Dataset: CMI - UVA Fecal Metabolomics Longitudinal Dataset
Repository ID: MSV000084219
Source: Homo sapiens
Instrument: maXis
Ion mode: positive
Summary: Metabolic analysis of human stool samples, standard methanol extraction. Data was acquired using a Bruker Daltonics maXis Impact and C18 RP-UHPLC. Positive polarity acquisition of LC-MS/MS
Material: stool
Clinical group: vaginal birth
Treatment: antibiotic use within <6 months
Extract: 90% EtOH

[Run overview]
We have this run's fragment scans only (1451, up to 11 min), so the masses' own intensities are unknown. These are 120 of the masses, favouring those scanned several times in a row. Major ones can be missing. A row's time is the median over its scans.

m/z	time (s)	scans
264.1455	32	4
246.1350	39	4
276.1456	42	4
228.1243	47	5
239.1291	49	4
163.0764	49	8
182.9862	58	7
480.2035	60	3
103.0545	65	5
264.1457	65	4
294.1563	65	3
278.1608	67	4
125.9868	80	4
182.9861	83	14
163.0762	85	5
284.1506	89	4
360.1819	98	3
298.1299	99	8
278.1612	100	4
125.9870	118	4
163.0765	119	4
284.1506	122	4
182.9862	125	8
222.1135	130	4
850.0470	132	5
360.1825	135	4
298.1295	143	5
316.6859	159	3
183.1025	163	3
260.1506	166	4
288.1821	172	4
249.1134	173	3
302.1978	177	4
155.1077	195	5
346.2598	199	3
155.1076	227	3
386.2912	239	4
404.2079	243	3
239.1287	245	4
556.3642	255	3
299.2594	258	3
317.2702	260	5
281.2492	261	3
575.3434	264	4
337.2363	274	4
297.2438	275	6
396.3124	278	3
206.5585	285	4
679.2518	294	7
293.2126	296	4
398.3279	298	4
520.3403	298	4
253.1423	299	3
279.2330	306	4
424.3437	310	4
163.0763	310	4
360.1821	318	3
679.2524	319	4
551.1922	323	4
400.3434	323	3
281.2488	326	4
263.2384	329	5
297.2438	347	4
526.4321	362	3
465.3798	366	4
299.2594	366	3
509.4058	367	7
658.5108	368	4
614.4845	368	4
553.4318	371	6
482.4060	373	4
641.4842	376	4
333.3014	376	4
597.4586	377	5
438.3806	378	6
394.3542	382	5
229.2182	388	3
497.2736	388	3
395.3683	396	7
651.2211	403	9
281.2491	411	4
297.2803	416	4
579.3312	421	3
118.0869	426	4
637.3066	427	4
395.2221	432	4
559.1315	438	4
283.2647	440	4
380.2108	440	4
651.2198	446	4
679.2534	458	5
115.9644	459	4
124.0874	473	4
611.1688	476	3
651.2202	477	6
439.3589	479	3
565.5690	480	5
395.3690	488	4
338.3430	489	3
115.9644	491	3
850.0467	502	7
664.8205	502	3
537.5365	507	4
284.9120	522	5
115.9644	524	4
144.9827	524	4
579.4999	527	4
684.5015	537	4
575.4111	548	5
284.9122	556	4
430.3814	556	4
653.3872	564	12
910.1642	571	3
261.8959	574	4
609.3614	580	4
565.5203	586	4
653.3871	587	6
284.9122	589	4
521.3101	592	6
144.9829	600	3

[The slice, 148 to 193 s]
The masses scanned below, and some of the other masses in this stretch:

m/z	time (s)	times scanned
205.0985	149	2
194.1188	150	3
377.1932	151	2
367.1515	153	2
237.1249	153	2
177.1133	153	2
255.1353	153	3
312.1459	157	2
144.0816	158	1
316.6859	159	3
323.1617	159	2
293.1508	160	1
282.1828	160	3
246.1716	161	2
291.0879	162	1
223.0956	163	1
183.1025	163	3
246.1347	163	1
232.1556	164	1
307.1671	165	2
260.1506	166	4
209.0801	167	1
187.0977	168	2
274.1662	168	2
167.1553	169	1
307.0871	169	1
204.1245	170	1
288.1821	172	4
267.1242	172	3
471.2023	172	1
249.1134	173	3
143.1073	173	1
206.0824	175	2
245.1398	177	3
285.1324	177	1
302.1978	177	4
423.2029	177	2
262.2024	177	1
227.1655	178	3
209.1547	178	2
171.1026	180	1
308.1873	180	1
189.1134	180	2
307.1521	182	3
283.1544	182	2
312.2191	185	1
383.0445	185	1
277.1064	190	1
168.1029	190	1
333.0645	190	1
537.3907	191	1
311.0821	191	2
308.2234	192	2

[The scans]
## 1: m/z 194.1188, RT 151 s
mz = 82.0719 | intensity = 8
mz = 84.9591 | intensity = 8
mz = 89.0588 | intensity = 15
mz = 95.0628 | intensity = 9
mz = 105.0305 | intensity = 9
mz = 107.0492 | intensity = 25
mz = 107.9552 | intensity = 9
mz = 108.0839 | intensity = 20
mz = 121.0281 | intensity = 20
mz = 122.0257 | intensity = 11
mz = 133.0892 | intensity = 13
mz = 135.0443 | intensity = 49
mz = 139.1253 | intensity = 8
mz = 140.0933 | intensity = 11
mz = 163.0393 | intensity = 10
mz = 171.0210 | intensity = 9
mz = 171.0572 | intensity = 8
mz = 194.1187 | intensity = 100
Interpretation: Likely formula C11H15NO2 ([M+H]+, ion C11H16NO2+).

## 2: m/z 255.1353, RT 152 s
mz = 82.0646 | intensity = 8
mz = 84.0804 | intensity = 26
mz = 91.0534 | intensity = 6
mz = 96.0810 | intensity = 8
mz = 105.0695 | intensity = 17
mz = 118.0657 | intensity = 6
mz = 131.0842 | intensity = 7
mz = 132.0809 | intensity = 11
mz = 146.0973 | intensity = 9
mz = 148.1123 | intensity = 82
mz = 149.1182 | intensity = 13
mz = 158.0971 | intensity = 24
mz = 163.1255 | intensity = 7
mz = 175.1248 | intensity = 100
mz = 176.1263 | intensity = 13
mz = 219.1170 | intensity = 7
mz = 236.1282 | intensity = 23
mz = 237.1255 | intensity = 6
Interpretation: Ion formula C12H19N2O4+; adduct and structure open. Confidence 1.00. Class: Carboxylic acids and derivatives.
Assigned peaks:
- 237.1255 C12H17N2O3+ (loss of H2O)
- 158.0971 C11H12N+
- 148.1123 C10H14N+
- 146.0973 C10H12N+
- 132.0809 C9H10N+
- 118.0657 C8H8N+
- 105.0695 C8H9+
- 96.0810 C6H10N+
- 84.0804 C5H10N+
- 82.0646 C5H8N+

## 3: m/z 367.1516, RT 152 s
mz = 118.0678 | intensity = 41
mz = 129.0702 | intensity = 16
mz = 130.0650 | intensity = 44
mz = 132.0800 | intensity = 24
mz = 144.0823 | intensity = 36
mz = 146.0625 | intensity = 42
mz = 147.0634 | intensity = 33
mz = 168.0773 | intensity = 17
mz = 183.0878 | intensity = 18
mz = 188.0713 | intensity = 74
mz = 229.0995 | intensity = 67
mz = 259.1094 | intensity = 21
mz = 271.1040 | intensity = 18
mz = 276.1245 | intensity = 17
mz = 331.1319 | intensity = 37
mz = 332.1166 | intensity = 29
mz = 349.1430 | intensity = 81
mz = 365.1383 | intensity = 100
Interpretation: Ion formula C17H23N2O7+; adduct and structure open. A better scan would help confirm this.

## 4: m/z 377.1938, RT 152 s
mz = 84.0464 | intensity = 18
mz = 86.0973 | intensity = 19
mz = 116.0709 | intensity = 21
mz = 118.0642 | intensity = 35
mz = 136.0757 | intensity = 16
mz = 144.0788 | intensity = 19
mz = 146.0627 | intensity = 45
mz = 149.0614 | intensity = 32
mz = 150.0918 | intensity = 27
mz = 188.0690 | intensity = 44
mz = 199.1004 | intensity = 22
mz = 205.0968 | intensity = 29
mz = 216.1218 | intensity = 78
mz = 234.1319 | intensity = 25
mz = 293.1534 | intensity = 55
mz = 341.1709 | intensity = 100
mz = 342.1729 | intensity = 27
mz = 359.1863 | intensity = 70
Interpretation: Ion formula probably C16H29N2O8+. A better scan would help confirm this.

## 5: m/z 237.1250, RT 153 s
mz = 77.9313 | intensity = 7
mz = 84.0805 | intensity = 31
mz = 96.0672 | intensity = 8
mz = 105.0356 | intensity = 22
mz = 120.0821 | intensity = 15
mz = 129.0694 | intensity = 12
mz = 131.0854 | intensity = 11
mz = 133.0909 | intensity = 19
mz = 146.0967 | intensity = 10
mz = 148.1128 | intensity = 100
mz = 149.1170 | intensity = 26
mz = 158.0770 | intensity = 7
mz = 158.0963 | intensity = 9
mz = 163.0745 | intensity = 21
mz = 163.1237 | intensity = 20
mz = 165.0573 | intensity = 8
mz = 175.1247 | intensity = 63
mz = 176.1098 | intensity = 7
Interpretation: Ion formula probably C12H17N2O3+. Confidence 0.57.
Assigned peaks:
- 175.1247 C11H15N2+ (loss of CH2O3)
- 163.1237 C10H15N2+ (loss of C2H2O3)
- 158.0963 C11H12N+ (loss of CH5NO3)
- 148.1128 C10H14N+ (loss of C2H3NO3)
- 146.0967 C10H12N+ (loss of C2H5NO3)
- 131.0854 C10H11+
- 120.0821 C8H10N+
- 84.0805 C5H10N+

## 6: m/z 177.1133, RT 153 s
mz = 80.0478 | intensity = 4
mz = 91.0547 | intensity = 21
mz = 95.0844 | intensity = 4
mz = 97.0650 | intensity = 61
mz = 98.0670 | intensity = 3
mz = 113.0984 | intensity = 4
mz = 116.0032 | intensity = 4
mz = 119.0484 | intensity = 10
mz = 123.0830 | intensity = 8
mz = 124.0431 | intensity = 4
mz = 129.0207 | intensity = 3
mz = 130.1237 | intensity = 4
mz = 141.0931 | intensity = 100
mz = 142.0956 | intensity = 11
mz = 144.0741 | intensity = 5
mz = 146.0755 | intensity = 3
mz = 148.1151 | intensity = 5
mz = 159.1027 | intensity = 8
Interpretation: Ion formula C8H17O4+; adduct and structure open. A better scan would help confirm this.

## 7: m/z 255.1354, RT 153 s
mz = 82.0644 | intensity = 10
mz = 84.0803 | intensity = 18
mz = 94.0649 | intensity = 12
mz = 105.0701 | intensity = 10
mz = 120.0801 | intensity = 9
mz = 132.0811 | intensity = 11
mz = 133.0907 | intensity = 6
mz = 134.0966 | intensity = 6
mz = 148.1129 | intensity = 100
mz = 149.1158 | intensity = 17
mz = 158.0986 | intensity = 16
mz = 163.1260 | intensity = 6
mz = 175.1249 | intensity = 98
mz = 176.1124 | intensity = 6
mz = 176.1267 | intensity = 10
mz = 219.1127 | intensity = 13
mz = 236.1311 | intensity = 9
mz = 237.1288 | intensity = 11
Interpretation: Ion formula probably C12H19N2O4+. Another ion of the same compound would help confirm this. Confidence 0.85.
Assigned peaks:
- 219.1127 C12H15N2O2+ (loss of 2 H2O)
- 148.1129 C10H14N+
- 134.0966 C9H12N+
- 132.0811 C9H10N+
- 105.0701 C8H9+
- 94.0649 C6H8N+
- 84.0803 C5H10N+

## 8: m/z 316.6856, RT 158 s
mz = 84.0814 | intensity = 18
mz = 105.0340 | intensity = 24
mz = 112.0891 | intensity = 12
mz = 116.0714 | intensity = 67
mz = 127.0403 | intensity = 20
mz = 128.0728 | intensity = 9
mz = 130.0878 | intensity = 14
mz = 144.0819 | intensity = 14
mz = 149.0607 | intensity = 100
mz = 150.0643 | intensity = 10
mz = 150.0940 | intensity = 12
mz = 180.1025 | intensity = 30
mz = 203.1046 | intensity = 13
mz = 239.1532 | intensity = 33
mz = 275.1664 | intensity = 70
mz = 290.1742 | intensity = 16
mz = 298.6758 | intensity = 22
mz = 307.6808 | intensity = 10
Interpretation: Losses from the precursor: H2O to 298.6758. By mass alone: 116.0714 C5H10NO2+, 84.0814 C5H10N+.

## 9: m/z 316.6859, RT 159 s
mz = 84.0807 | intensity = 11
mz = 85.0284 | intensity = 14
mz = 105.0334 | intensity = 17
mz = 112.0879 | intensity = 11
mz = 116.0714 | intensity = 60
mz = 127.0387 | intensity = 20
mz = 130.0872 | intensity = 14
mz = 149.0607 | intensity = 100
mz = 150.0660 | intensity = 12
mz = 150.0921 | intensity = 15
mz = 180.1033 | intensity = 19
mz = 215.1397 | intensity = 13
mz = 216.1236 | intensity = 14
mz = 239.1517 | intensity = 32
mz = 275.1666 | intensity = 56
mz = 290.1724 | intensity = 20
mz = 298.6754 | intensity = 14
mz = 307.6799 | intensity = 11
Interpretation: Losses from the precursor: H2O to 298.6754. By mass alone: 116.0714 C5H10NO2+, 85.0284 C4H5O2+, 84.0807 C5H10N+.

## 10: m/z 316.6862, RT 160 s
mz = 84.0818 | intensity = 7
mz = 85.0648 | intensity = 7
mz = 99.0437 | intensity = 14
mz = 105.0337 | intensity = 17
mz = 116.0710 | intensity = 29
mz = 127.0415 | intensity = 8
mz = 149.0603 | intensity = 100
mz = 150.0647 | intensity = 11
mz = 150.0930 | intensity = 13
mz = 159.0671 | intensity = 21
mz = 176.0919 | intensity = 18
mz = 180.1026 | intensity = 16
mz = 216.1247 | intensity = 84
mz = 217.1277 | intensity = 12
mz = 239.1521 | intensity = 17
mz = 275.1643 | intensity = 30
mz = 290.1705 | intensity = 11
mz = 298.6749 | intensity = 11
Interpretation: Losses from the precursor: H2O to 298.6749. By mass alone: 116.0710 C5H10NO2+, 84.0818 C5H10N+.

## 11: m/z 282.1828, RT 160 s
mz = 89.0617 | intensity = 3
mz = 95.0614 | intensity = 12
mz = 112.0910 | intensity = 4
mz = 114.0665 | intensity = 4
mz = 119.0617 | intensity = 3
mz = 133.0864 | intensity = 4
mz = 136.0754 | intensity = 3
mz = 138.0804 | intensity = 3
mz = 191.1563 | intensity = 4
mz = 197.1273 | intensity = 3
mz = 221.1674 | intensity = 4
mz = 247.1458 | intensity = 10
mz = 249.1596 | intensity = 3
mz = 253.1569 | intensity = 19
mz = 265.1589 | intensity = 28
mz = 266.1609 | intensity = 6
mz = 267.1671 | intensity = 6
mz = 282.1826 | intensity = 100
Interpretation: Ion formula probably C14H24N3O3+. A better scan would help confirm this.

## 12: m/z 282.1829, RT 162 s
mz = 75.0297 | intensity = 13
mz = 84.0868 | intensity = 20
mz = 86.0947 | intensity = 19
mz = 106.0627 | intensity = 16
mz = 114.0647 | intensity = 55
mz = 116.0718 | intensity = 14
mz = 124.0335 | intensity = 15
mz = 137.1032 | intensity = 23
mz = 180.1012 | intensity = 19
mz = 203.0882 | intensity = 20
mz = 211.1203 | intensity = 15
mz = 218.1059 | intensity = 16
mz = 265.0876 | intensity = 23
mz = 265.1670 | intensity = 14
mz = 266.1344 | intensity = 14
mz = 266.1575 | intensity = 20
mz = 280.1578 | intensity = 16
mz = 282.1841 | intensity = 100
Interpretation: Ion formula probably C14H24N3O3+. A better scan would help confirm this. Some main peaks are unassigned, so the spectrum may be mixed.

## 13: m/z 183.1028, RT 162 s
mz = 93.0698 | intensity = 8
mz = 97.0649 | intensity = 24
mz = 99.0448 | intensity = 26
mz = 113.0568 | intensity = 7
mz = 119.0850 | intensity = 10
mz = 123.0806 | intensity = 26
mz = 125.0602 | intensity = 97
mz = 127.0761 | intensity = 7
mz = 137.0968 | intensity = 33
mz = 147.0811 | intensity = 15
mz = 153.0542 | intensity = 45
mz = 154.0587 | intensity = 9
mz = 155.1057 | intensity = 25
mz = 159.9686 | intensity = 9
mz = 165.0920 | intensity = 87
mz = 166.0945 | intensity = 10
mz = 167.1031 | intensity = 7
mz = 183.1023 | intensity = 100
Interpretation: Likely formula C10H14O3 ([M+H]+, ion C10H15O3+). Confidence 0.85.
Assigned peaks:
- 183.1023 C10H15O3+ precursor
- 165.0920 C10H13O2+ (loss of H2O)
- 147.0811 C10H11O+ (loss of 2 H2O)
- 137.0968 C9H13O+ (loss of CH2O2)
- 127.0761 C7H11O2+ (loss of C3H4O)
- 125.0602 C7H9O2+ (loss of C3H6O)
- 123.0806 C8H11O+ (loss of C2H4O2)
- 99.0448 C5H7O2+ (loss of C5H8O)
- 97.0649 C6H9O+ (loss of C4H6O2)
- 93.0698 C7H9+ (loss of C3H6O3)

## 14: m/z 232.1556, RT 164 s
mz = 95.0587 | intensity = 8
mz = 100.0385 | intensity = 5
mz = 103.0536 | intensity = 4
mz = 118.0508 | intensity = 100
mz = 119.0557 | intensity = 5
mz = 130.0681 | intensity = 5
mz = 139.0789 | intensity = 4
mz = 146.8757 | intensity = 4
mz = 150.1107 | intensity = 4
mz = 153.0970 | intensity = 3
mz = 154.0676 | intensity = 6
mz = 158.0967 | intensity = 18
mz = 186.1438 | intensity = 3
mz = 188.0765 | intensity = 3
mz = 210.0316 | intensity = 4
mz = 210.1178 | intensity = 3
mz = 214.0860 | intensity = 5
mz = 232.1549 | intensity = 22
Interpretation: Ion formula probably C11H22NO4+. Confidence 0.83.
Assigned peaks:
- 232.1549 C11H22NO4+ precursor
- 118.0508 C4H8NO3+

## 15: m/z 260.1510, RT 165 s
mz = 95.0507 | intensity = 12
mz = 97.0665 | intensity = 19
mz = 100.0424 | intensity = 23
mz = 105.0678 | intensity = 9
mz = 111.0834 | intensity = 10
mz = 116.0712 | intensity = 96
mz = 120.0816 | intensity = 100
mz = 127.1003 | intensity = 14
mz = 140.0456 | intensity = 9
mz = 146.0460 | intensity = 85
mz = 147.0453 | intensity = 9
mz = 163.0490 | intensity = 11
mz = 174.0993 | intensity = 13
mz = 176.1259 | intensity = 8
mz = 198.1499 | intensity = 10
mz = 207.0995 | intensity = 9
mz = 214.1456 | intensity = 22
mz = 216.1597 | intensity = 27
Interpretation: Ion formula probably C12H22NO5+. Confidence 0.59.
Assigned peaks:
- 216.1597 C11H22NO3+ (loss of CO2)
- 214.1456 C11H20NO3+ (loss of CH2O2)
- 198.1499 C11H20NO2+ (loss of CH2O3)
- 147.0453 C9H7O2+
- 146.0460 C5H8NO4+
- 120.0816 C8H10N+
- 116.0712 C5H10NO2+

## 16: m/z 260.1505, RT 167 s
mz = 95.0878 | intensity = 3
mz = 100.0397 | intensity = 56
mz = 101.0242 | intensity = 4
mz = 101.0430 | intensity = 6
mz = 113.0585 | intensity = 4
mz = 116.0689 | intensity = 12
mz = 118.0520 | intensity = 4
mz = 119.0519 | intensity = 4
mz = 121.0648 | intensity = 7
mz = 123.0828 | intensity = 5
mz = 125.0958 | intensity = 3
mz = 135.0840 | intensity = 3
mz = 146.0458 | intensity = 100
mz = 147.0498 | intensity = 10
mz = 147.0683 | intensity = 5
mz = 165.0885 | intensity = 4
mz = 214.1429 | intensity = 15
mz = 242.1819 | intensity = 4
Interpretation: Likely formula C12H21NO5 ([M+H]+, ion C12H22NO5+). A better scan would help confirm this. Confidence 0.76.
Assigned peaks:
- 146.0458 C5H8NO4+
- 121.0648 C8H9O+
- 101.0242 C4H5O3+
- 100.0397 C4H6NO2+

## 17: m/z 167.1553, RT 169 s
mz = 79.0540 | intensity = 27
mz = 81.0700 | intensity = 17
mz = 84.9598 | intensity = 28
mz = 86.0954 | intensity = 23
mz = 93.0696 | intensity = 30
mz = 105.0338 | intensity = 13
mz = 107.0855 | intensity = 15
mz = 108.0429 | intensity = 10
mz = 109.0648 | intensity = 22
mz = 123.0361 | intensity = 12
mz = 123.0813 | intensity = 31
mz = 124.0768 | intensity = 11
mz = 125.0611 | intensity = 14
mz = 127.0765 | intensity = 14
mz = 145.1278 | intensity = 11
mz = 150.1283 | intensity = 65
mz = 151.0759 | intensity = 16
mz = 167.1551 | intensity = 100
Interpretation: Ion formula C10H19N2+; adduct and structure open.

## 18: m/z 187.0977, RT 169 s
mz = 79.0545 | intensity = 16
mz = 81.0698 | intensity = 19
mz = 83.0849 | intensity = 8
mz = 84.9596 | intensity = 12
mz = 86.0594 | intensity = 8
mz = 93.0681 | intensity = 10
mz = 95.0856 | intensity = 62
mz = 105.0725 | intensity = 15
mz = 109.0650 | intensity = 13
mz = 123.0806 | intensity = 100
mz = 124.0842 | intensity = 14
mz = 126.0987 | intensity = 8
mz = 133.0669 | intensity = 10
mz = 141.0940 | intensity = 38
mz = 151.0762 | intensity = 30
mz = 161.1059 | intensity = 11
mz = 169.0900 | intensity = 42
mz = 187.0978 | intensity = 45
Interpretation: Likely formula C9H14O4 ([M+H]+, ion C9H15O4+). A better scan would help confirm this. Confidence 0.84.
Assigned peaks:
- 187.0978 C9H15O4+ precursor
- 151.0762 C9H11O2+ (loss of 2 H2O)
- 123.0806 C8H11O+ (loss of CH2O2 + H2O)
- 109.0650 C7H9O+ (loss of C2H6O3)
- 95.0856 C7H11+ (loss of C2H4O4)
- 81.0698 C6H9+
- 79.0545 C6H7+

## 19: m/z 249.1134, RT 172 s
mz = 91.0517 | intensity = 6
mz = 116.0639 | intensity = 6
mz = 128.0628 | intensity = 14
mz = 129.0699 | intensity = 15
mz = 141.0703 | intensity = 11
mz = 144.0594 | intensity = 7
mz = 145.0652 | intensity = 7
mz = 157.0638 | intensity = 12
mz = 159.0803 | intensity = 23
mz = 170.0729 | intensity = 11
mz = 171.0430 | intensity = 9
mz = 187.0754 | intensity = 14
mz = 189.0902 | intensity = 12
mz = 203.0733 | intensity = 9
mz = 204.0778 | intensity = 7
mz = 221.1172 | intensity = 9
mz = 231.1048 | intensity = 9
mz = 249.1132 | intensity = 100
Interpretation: Ion formula C14H17O4+; adduct and structure open. A better scan would help confirm this.

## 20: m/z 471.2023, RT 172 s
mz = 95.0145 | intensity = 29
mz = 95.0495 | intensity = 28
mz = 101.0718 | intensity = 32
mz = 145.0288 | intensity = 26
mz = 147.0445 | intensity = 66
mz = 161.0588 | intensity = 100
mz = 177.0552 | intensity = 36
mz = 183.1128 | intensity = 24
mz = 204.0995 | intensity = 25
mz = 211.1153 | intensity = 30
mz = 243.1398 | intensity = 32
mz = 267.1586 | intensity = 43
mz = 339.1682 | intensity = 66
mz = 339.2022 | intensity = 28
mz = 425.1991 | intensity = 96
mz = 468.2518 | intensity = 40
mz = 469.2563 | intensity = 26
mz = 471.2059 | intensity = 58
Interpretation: By mass alone: 101.0718 C4H9N2O+.

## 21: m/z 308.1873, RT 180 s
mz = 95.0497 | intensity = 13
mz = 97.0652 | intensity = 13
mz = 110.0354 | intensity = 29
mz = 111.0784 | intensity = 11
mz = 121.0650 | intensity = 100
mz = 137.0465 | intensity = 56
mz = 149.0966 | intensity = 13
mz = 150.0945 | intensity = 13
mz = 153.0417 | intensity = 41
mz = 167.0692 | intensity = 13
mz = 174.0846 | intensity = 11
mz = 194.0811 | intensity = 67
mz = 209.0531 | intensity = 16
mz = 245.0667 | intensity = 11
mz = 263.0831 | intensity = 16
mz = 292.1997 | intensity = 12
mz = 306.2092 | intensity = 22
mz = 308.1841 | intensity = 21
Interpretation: Ion formula probably C17H26NO4+.

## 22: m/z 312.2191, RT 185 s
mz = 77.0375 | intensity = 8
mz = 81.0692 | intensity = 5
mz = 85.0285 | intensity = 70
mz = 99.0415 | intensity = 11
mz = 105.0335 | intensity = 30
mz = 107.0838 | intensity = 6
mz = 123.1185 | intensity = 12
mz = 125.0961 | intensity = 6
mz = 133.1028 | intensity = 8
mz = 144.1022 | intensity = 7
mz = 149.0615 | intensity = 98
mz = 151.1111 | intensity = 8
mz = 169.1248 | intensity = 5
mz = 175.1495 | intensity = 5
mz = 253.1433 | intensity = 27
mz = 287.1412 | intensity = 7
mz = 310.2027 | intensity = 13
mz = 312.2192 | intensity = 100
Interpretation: [M+H]+ of CAR 10:2, C17H29NO4 (rule-based lipid annotation).
Assigned peaks:
- 312.2192 C17H30NO4+ precursor
- 253.1433 C14H21O4+ (loss of C3H9N)
- 175.1495 C13H19+
- 144.1022 C7H14NO2+
- 125.0961 C8H13O+
- 105.0335 C7H5O+
- 85.0285 C4H5O2+

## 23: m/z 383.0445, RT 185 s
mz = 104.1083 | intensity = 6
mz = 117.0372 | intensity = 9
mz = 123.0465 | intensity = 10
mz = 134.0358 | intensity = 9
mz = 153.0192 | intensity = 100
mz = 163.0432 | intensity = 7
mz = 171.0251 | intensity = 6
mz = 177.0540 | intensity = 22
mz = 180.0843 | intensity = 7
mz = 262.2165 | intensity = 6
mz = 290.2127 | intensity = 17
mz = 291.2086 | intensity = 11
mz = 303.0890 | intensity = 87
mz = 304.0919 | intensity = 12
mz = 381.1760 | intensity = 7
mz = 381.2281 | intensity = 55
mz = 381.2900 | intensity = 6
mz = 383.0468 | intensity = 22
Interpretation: Likely formula C16H14O9S ([M+H]+, ion C16H15O9S+). Confidence 0.72.
Assigned peaks:
- 383.0468 C16H15O9S+ precursor
- 303.0890 C16H15O6+ (loss of SO3)
- 153.0192 C7H5O4+
- 117.0372 C5H9OS+
Structure candidates for C16H14O9S [M+H]+, most likely first:
- 21% hesperetin 3'-O-sulfate, COc1ccc(C2CC(=O)c3c(O)cc(O)cc3O2)cc1OS(=O)(=O)O
- 19% COc1cc(C2CC(=O)c3c(O)cc(OS(=O)(=O)O)cc3O2)ccc1O
- 5% Hesperetin 7-sulfate, COc1ccc(C2CC(=O)c3c(O)cc(OS(=O)(=O)O)cc3O2)cc1O
- 3% Hesperetin 5-sulfate, COc1ccc(C2CC(=O)c3c(cc(O)cc3OS(=O)(=O)O)O2)cc1O
- 52% something else

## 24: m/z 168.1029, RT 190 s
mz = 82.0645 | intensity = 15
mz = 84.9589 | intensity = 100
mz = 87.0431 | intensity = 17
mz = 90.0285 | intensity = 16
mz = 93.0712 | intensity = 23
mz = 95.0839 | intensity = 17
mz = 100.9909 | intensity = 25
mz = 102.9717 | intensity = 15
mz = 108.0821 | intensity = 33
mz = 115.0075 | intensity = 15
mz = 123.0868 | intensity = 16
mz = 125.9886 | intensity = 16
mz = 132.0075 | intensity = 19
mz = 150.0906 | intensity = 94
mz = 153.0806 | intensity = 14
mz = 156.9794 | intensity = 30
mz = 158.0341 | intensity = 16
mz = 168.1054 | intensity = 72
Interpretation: Losses from the precursor: C2H4O2 to 108.0821, C2H5NO2 to 93.0712.

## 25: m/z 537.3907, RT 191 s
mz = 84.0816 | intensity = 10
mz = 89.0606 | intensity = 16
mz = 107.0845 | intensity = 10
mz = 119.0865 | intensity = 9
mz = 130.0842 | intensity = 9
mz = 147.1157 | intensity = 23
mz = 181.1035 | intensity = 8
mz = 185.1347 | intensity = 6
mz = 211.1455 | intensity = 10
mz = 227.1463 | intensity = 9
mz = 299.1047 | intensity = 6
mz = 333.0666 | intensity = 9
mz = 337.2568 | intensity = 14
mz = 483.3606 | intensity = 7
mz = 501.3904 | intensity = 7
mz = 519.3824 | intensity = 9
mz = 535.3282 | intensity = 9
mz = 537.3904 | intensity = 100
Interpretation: Losses from the precursor: 3 H2O to 483.3606. By mass alone: 119.0865 C9H11+, 89.0606 C4H9O2+, 84.0816 C5H10N+.

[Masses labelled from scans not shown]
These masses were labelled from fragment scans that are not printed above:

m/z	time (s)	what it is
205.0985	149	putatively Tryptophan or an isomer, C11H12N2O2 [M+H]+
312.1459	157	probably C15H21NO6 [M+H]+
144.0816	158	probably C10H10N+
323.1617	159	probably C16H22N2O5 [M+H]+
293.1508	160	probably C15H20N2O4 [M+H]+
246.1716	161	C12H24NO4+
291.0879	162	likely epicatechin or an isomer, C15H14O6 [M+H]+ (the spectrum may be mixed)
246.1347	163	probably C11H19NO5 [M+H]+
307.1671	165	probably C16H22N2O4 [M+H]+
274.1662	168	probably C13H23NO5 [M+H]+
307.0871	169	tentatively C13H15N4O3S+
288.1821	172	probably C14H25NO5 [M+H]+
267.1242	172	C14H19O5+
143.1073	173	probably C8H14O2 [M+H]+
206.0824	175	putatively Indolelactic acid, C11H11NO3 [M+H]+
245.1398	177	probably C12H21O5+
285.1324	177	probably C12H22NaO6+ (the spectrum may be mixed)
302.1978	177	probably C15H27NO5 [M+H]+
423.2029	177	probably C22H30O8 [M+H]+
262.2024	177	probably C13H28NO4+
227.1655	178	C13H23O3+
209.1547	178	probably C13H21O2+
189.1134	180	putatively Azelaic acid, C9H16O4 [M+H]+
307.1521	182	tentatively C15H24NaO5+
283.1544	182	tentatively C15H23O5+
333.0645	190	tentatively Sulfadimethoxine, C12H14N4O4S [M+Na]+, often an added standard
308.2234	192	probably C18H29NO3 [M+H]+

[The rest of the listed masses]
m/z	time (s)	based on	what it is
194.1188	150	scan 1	probably C11H15NO2 [M+H]+
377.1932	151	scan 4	tentatively C16H29N2O8+
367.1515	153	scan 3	probably C17H23N2O7+
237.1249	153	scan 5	tentatively C12H17N2O3+
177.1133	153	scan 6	probably C8H17O4+
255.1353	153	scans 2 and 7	C12H19N2O4+
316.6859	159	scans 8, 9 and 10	unlabelled
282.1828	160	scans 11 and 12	tentatively C14H24N3O3+
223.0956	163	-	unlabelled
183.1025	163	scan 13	probably C10H14O3 [M+H]+
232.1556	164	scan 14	tentatively C11H22NO4+
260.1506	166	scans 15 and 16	probably C12H21NO5 [M+H]+
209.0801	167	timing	probably [M+Na]+ of the molecule that gives 187.0977 (C9H14O4)
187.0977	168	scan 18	probably C9H14O4 [M+H]+
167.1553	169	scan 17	probably C10H19N2+
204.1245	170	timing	probably [M+NH4]+ of the molecule that gives 187.0977 (C9H14O4)
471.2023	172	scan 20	unlabelled
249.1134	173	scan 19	probably C14H17O4+
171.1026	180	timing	probably [M+H-H2O]+ of the molecule that gives 189.1134 (putatively Azelaic acid)
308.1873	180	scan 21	tentatively C17H26NO4+
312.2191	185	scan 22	CAR 10:2, C17H29NO4 [M+H]+
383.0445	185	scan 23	probably C16H14O9S [M+H]+
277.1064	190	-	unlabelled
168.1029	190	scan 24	unlabelled
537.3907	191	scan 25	unlabelled
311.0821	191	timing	probably [M+H]+ of the molecule that gives 333.0645 (tentatively Sulfadimethoxine), often an added standard

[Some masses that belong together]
- At 168 s, 3 masses probably come from one molecule, C9H14O4: 187.0977 [M+H]+, 209.0801 [M+Na]+ and 204.1245 [M+NH4]+.
- At 180 s, 2 masses probably come from one molecule, putatively Azelaic acid (C9H16O4): 189.1134 [M+H]+ and 171.1026 [M+H-H2O]+.
- At 190 s, 2 masses probably come from one molecule, tentatively Sulfadimethoxine (C12H14N4O4S), often an added standard: 333.0645 [M+Na]+ and 311.0821 [M+H]+.